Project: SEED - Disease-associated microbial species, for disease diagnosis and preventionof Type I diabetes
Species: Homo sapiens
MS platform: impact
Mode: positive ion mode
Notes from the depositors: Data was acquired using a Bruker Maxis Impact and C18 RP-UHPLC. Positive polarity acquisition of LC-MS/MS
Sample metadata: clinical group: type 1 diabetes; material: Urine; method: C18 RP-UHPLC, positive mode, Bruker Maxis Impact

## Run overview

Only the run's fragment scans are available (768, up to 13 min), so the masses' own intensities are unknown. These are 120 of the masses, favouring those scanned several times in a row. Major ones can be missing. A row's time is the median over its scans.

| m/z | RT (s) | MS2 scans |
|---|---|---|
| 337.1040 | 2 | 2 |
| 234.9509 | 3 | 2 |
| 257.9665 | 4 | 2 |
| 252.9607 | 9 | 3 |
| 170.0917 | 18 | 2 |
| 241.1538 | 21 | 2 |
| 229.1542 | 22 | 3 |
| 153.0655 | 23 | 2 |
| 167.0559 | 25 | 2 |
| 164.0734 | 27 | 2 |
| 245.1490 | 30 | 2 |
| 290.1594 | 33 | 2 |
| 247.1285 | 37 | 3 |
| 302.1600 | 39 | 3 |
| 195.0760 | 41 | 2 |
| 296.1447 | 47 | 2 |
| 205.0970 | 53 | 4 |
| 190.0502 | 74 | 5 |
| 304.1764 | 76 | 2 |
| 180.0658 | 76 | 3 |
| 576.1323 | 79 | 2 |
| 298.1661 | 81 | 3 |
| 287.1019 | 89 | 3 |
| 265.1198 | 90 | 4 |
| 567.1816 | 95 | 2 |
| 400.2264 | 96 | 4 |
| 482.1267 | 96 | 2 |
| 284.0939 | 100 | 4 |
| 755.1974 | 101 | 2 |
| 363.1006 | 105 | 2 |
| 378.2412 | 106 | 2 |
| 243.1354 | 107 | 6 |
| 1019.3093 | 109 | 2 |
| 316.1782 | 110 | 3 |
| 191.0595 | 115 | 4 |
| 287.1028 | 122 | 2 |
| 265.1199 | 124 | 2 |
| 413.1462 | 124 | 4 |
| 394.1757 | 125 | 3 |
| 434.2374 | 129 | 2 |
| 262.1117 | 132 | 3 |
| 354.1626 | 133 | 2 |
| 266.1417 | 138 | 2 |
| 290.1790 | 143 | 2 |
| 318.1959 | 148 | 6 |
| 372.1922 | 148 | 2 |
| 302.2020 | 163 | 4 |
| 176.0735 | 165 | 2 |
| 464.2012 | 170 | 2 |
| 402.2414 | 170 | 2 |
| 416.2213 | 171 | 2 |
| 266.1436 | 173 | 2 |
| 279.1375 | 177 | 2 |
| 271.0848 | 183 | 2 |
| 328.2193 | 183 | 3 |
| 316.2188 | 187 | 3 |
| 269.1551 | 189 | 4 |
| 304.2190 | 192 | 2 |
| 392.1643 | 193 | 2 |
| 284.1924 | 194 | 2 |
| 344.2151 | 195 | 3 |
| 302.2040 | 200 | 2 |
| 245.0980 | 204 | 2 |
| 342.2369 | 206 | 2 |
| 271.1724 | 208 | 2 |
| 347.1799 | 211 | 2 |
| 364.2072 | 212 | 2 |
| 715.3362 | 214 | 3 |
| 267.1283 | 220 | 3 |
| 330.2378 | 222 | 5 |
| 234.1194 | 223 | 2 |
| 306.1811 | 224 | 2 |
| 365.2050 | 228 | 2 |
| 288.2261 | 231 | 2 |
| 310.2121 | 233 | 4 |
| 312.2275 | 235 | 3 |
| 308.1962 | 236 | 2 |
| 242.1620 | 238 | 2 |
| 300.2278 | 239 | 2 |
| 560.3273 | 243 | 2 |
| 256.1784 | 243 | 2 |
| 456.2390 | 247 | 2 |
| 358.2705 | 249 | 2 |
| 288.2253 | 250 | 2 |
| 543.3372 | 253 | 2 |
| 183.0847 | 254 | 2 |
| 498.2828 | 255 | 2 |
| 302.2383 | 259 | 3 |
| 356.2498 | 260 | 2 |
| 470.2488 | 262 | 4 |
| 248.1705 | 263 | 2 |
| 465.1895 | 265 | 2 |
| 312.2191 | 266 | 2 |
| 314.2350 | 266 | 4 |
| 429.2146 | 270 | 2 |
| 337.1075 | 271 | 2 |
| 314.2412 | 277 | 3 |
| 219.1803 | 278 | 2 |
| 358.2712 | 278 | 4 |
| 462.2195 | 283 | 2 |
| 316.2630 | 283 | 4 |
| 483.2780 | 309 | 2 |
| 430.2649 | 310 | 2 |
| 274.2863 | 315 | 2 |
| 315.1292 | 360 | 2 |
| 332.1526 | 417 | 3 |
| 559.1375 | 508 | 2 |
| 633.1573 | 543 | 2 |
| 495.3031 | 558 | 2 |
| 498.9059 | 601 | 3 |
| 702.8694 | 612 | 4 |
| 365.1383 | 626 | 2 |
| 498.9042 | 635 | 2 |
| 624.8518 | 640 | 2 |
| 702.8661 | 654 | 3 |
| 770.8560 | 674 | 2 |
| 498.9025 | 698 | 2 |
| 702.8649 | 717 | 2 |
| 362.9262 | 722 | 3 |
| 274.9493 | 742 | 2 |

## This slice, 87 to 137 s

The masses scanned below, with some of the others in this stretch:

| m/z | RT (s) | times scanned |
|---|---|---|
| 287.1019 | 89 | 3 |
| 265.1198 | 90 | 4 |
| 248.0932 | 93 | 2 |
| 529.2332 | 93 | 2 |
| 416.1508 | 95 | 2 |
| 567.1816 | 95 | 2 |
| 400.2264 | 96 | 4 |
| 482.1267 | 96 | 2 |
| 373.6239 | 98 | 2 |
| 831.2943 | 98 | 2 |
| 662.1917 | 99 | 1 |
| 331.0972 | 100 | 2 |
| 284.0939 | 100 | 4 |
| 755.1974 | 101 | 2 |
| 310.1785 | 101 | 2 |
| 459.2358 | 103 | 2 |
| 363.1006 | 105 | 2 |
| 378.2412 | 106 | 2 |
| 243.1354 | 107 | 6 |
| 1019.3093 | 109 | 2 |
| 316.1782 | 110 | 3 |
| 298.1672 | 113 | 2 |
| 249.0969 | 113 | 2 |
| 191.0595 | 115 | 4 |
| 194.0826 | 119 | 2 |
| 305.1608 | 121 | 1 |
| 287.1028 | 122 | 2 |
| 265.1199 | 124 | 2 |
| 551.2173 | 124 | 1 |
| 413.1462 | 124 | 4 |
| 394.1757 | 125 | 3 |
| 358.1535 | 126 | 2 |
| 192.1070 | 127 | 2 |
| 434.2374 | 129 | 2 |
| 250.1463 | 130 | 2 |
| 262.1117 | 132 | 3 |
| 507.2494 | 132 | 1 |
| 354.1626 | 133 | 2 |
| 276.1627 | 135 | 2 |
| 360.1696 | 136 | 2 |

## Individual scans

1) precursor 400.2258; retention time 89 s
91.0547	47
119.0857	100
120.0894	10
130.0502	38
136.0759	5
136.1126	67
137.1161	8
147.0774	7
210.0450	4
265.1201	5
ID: Ranked ion formulas (unconfirmed): C19H34N3O4S+ 0.09.

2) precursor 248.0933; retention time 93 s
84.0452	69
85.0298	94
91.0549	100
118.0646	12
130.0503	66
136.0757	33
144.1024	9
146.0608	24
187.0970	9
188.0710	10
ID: Fragments: 146.0608 C9H8NO+, 136.0757 C8H10NO+, 130.0503 C5H8NO3+, 91.0549 C7H7+, 85.0298 C4H5O2+, 84.0452 C4H6NO+. Ion C13H14NO4+, likely [M+H]+ of C13H13NO4; structure open.

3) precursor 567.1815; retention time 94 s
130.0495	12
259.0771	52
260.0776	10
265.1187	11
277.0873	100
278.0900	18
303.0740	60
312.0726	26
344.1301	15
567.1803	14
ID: Ranked ion formulas (unconfirmed): C25H31N2O13+ 0.15.

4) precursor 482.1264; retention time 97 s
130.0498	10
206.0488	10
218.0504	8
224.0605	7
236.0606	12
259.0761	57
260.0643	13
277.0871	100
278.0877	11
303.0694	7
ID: Ranked ion formulas (unconfirmed): C25H24NO7S+ 0.16.

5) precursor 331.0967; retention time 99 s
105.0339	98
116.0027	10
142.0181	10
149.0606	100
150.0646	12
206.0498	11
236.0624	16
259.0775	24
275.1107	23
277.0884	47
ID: Probably not a sample metabolite as such: calcium adduct ion, CaC12H21NO7+.

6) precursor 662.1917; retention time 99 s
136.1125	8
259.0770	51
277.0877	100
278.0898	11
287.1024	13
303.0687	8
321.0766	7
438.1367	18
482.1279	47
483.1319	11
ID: Precursor loses C6H12O6 to 482.1279. Ranked ion formulas (unconfirmed): C27H36NO18+ 0.32.

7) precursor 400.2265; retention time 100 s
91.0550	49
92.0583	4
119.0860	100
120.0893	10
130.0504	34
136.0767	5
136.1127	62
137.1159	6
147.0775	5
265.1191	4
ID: Ranked ion formulas (unconfirmed): C19H34N3O4S+ 0.21.

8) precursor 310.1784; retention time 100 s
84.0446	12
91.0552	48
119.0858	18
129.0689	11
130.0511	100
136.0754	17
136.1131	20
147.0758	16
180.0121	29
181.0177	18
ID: Assigned ions: 136.1131 C9H14N+, 130.0511 C5H8NO3+, 91.0552 C7H7+. Best ion formula, uncertain: C15H24N3O4+.

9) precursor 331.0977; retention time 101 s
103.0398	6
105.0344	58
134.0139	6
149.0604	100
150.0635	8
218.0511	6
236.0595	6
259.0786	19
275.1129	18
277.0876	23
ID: Probably not a sample metabolite as such: calcium adduct ion, CaC12H21NO7+.

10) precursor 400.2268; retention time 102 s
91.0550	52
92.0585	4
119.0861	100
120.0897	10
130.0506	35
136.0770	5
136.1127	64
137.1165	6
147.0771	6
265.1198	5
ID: Fragments with one fitting formula: 136.1127 C9H14N+. Ranked ion formulas (unconfirmed): C19H34N3O4S+ 0.21.

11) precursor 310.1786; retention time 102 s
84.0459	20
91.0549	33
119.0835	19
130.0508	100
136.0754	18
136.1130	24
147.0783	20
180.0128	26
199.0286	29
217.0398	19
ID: Fragments: 136.1130 C9H14N+, 130.0508 C5H8NO3+, 91.0549 C7H7+. Best ion formula, uncertain: C15H24N3O4+.

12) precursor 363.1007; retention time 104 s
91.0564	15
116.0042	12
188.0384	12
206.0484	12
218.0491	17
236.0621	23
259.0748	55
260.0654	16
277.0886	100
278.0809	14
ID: Ranked ion formulas (unconfirmed): C17H19N2O5S+ 0.32.

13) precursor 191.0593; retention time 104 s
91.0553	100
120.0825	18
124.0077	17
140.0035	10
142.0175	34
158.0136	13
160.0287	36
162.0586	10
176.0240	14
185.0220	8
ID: Ranked ion formulas (unconfirmed): C8H12KN2O+ 0.18.

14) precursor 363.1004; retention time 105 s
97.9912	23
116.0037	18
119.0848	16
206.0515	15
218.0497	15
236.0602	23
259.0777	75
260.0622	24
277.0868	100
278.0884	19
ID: Probably not a sample metabolite as such: calcium adduct ion, CaC14H19N4O5+.

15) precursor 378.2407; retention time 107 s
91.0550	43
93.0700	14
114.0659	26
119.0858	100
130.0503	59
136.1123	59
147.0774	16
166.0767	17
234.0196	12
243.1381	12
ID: Ranked ion formulas (unconfirmed): C20H32N3O4+ 0.10.

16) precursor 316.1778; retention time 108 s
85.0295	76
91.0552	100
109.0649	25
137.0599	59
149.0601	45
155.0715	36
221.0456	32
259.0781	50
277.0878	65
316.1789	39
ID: Fragments: 149.0601 C9H9O2+, 137.0599 C8H9O2+, 91.0552 C7H7+, 85.0295 C4H5O2+. Ion C15H26NO6+, likely [M+H]+ of C15H25NO6; structure open.

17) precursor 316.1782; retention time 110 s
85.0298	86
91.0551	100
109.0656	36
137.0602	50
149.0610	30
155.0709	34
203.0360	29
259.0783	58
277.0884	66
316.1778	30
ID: Ion C15H26NO6+, likely [M+H]+ of C15H25NO6; structure open.

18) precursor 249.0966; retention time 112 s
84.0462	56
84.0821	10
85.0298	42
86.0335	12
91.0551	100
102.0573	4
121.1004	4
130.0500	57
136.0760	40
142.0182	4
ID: Best ion formula, uncertain: C13H14NO4+. The selected precursor is its M+1 isotope peak.

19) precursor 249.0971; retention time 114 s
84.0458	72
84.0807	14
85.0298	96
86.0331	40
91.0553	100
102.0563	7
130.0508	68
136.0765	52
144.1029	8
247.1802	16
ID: Best ion formula, uncertain: C13H14NO4+. The selected precursor is its M+1 isotope peak.

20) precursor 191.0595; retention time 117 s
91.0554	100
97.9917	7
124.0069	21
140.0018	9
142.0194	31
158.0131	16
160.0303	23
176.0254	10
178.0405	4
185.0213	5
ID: Ranked ion formulas (unconfirmed): C8H12KN2O+ 0.20.

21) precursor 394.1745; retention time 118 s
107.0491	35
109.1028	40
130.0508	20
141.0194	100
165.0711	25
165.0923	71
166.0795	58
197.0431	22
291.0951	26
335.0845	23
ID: Fragments with one fitting formula: 109.1028 C8H13+.

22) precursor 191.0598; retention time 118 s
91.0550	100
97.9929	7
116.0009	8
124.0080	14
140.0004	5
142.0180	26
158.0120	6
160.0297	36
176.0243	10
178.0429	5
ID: Ranked ion formulas (unconfirmed): C8H12KN2O+ 0.16.

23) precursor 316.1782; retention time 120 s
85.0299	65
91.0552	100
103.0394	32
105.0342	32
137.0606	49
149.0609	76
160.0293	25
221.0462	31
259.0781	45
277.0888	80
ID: Fragments: 149.0609 C9H9O2+, 91.0552 C7H7+. Ion C15H26NO6+, likely [M+H]+ of C15H25NO6; structure open.

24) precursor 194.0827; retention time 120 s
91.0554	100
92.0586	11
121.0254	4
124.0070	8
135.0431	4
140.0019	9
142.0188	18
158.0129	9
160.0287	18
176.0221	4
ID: Ranked ion formulas (unconfirmed): C10H12NO3+ 0.42.

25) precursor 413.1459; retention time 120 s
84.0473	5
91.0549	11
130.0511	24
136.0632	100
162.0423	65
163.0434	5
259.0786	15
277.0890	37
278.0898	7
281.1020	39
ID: Precursor loses C5H8O4 to 281.1020. Peaks explained: 162.0423 C6H4N5O+, 130.0511 C5H8NO3+, 91.0549 C7H7+. Likely N6-Threonylcarbamoyladenosine, CC(O)C(NC(=O)Nc1ncnc2c1ncn2C1OC(CO)C(O)C1O)C(=O)O (C15H20N6O8, [M+H]+).
Chance of each structure for C15H20N6O8 [M+H]+:
  N6-Threonylcarbamoyladenosine, CC(O)C(NC(=O)Nc1ncnc2c1ncn2C1OC(CO)C(O)C1O)C(=O)O: 79%
  something else: 21%

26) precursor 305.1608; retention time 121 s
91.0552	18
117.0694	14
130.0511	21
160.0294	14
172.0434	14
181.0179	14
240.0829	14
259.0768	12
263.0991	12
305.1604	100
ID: Best ion formula, uncertain: C12H26NaO7+. Another ion of the same compound would help confirm this.

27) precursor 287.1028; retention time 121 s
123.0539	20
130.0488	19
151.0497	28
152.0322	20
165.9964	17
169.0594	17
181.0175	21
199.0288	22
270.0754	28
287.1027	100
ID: Precursor loses NH3 to 270.0754. Best ion formula, uncertain: C13H16N2NaO4+. Another ion of the same compound would help confirm this.

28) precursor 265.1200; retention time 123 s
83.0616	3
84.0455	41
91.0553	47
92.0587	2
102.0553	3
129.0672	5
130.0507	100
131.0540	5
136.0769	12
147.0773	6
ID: Marker ions: 91.0553 benzyl/tropylium. Phenylacetylglutamine, C13H16N2O4, [M+H]+, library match (level 2). SMILES O=C(Cc1ccccc1)NC(CCC(N)=O)C(=O)O

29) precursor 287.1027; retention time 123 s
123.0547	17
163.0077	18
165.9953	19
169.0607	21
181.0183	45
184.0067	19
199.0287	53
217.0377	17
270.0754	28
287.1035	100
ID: Appears at about the same time as scan 28, and together they fit one molecule, C13H16N2O4, as [M+H]+ there and [M+Na]+ here. Precursor loses NH3 to 270.0754. Likely Phenylacetylglutamine, NC(=O)CCC(NC(=O)Cc1ccccc1)C(=O)O (C13H16N2O4, [M+Na]+).
Chance of each structure for C13H16N2O4 [M+Na]+:
  Phenylacetylglutamine, NC(=O)CCC(NC(=O)Cc1ccccc1)C(=O)O: 74%
  something else: 26%

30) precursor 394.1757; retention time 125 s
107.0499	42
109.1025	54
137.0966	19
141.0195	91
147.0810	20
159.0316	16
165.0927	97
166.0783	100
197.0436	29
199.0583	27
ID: Fragments with one fitting formula: 109.1025 C8H13+.

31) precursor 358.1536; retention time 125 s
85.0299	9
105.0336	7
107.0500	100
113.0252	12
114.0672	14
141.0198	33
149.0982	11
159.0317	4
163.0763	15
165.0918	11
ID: Fragments with one fitting formula: 113.0252 C5H5O3+, 85.0299 C4H5O2+.

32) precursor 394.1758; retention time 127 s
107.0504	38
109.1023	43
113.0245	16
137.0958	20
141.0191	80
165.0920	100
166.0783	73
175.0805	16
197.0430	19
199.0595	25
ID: Fragments with one fitting formula: 113.0245 C5H5O3+, 109.1023 C8H13+.

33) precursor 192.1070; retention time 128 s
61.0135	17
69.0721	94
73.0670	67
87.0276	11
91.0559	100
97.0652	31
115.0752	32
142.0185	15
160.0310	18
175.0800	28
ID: Precursor loses NH3 to 175.0800. Assigned ions: 175.0800 C8H15O2S+, 115.0752 C6H11O2+, 97.0652 C6H9O+. The ion is C8H18NO2S+. Much of the strong signal is not assigned to this ion.

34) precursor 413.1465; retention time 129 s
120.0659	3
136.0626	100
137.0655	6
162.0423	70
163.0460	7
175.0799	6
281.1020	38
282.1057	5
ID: Likely metal adduct ion.

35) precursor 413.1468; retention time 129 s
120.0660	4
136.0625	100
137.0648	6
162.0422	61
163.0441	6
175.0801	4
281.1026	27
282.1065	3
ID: Likely metal adduct ion.

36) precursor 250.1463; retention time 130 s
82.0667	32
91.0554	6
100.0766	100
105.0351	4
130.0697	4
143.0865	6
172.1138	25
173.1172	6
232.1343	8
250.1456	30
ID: Ranked ion formulas (unconfirmed): C14H20NO3+ 0.66; C11H24NO3S+ 0.25. If right, neutral C14H19NO3, [M+H]+. If C14H20NO3+: assigned product ions: 232.1343 C14H18NO2+, 172.1138 C12H14N+, 143.0865 C11H11+, 100.0766 C5H10NO+, 91.0554 C7H7+, 82.0667 C5H8N+.

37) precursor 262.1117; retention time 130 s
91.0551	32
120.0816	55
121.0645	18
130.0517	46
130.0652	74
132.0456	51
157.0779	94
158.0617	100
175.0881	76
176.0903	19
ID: Unassigned.

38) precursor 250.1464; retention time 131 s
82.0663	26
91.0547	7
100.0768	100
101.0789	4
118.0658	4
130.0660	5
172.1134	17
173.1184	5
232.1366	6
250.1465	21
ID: Ranked ion formulas (unconfirmed): C14H20NO3+ 0.65; C11H24NO3S+ 0.28. If right, neutral C14H19NO3, [M+H]+. If C14H20NO3+: assigned product ions: 172.1134 C12H14N+, 130.0660 C9H8N+, 100.0768 C5H10NO+, 91.0547 C7H7+, 82.0663 C5H8N+.

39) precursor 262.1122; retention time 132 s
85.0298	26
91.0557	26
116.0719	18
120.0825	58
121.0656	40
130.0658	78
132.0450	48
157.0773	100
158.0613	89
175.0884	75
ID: Fragments with one fitting formula: 116.0719 C5H10NO2+, 85.0298 C4H5O2+.

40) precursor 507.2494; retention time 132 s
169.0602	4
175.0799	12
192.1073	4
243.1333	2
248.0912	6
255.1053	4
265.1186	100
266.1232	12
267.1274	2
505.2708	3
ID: Best ion formula, uncertain: C22H36N4NaO8+.

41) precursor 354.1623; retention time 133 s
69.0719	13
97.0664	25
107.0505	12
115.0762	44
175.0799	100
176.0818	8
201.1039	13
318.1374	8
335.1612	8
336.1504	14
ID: Precursor loses H2O to 336.1504. Assigned ions: 175.0799 C8H15O2S+, 115.0762 C6H11O2+, 97.0664 C6H9O+. Best ion formula, uncertain: C14H28NO7S+.

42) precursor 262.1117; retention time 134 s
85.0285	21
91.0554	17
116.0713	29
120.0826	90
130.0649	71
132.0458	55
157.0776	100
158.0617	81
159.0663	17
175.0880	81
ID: Fragments with one fitting formula: 116.0713 C5H10NO2+.

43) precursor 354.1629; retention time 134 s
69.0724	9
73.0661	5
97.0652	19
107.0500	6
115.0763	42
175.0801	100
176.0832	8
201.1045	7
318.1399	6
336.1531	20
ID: Precursor loses H2O to 336.1531. Assigned product ions: 175.0801 C8H15O2S+, 115.0763 C6H11O2+. Best ion formula, uncertain: C14H28NO7S+.

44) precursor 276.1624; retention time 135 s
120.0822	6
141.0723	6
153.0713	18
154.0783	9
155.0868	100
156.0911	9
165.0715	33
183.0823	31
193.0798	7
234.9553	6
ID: Ranked ion formulas (unconfirmed): C16H22NO3+ 0.20.

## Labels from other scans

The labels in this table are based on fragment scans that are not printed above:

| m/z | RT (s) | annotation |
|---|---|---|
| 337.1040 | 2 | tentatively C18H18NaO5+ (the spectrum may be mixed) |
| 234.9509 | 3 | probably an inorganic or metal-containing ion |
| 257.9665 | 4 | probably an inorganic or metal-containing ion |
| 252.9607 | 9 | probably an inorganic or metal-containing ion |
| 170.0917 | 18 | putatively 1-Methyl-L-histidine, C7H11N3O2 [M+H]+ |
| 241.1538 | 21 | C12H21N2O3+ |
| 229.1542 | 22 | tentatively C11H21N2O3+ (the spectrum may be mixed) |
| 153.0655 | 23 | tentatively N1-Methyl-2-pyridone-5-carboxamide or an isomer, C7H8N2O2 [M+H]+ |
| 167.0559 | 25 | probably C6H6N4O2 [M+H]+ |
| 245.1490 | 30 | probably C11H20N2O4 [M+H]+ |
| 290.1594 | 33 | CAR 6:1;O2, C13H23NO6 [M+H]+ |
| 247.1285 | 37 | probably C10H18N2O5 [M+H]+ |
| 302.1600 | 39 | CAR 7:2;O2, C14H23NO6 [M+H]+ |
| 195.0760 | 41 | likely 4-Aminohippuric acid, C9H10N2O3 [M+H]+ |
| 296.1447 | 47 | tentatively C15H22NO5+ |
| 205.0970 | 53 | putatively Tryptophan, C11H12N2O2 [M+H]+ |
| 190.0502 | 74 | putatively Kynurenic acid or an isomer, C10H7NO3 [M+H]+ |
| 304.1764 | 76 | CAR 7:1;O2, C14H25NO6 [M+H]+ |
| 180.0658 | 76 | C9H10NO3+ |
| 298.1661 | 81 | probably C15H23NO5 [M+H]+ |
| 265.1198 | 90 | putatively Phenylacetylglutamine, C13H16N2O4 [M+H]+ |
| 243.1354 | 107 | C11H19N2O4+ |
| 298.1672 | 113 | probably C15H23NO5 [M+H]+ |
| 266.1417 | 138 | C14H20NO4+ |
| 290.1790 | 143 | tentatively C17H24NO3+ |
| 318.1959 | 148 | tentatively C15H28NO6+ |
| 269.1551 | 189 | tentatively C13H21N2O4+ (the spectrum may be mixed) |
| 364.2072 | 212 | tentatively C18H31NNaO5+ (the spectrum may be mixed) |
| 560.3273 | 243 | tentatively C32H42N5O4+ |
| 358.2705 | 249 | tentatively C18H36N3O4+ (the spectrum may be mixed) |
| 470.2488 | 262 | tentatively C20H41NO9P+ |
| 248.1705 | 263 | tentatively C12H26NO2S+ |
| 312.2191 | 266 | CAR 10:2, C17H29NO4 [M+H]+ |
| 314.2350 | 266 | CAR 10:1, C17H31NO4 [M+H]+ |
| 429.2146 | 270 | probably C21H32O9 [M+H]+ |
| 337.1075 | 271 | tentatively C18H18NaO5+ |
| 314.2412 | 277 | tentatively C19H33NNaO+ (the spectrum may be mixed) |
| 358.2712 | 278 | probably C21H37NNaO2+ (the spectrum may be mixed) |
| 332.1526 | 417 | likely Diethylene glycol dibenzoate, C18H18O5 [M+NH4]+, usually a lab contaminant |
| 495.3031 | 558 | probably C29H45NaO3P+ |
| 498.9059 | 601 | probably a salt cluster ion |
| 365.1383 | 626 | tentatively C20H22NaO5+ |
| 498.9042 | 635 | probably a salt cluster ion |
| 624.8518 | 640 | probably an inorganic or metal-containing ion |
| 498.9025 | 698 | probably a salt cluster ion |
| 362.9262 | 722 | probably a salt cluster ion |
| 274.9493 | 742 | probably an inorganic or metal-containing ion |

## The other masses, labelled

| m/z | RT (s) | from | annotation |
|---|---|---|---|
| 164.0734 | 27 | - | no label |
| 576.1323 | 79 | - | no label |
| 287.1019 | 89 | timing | probably [M+Na]+ of the molecule that gives 265.1198 (putatively Phenylacetylglutamine) |
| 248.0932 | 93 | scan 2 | probably C13H13NO4 [M+H]+ |
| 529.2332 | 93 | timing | probably [2M+H]+ of the molecule that gives 265.1198 (putatively Phenylacetylglutamine) |
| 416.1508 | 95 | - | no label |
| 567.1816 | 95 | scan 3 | no label |
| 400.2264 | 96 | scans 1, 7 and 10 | no label |
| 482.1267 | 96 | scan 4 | no label |
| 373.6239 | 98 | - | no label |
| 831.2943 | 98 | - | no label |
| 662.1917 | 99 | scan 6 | no label |
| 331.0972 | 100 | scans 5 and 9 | probably a calcium adduct ion |
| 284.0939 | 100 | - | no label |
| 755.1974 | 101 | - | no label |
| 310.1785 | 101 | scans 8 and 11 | tentatively C15H24N3O4+ |
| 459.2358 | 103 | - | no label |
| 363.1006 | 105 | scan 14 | probably a calcium adduct ion |
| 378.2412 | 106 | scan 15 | no label |
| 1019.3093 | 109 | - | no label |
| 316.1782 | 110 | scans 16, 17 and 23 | probably C15H25NO6 [M+H]+ |
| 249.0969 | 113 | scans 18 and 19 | perhaps an isotope peak of C13H14NO4+ |
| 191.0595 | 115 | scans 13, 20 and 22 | no label |
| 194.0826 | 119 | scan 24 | no label |
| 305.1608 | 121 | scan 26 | tentatively C12H26NaO7+ |
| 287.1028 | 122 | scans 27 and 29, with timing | probably [M+Na]+ of the molecule that gives 265.1199 (putatively Phenylacetylglutamine) |
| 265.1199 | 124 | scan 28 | putatively Phenylacetylglutamine, C13H16N2O4 [M+H]+ |
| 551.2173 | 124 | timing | probably [2M+Na]+ of the molecule that gives 265.1199 (putatively Phenylacetylglutamine) |
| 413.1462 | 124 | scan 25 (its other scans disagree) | likely N6-Threonylcarbamoyladenosine, C15H20N6O8 [M+H]+ |
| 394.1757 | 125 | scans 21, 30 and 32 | no label |
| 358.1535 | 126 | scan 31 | no label |
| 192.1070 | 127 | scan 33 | probably C8H18NO2S+ (the spectrum may be mixed) |
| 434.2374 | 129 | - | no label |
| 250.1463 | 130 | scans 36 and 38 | no label |
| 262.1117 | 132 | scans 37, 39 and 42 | no label |
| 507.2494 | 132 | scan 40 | tentatively C22H36N4NaO8+ |
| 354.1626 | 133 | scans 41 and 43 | tentatively C14H28NO7S+ |
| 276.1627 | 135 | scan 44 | no label |
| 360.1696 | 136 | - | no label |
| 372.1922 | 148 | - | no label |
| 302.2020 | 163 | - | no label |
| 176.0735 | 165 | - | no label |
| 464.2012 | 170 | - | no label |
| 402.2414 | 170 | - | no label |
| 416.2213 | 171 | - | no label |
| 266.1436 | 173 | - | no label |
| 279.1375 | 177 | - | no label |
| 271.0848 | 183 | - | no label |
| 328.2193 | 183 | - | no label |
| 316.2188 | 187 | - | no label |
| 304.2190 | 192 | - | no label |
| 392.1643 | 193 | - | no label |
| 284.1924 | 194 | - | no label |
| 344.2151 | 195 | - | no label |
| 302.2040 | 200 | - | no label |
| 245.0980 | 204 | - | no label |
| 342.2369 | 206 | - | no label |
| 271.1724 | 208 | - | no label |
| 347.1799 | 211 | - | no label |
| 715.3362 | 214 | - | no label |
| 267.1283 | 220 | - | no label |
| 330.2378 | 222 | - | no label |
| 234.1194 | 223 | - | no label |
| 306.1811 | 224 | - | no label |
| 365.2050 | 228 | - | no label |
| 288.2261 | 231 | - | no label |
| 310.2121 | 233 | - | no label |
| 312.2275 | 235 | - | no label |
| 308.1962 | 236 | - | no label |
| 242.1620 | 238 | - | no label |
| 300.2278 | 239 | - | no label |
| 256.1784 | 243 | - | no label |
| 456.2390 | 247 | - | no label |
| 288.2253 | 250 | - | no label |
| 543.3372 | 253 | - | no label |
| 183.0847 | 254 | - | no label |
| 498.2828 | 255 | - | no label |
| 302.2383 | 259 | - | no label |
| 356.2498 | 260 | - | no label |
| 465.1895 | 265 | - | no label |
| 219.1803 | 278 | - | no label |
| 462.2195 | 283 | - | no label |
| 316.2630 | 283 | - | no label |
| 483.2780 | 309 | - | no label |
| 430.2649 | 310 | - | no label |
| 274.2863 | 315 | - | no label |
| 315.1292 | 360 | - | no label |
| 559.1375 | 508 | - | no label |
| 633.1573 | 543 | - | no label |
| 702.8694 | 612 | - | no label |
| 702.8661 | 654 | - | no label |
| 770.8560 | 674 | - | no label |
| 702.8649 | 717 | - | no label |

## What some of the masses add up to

- At 90 s, 3 masses probably come from one molecule, putatively Phenylacetylglutamine (C13H16N2O4): 265.1198 [M+H]+, 287.1019 [M+Na]+ and 529.2332 [2M+H]+.
- At 124 s, 3 masses probably come from one molecule, putatively Phenylacetylglutamine (C13H16N2O4): 265.1199 [M+H]+, 287.1028 [M+Na]+ and 551.2173 [2M+Na]+.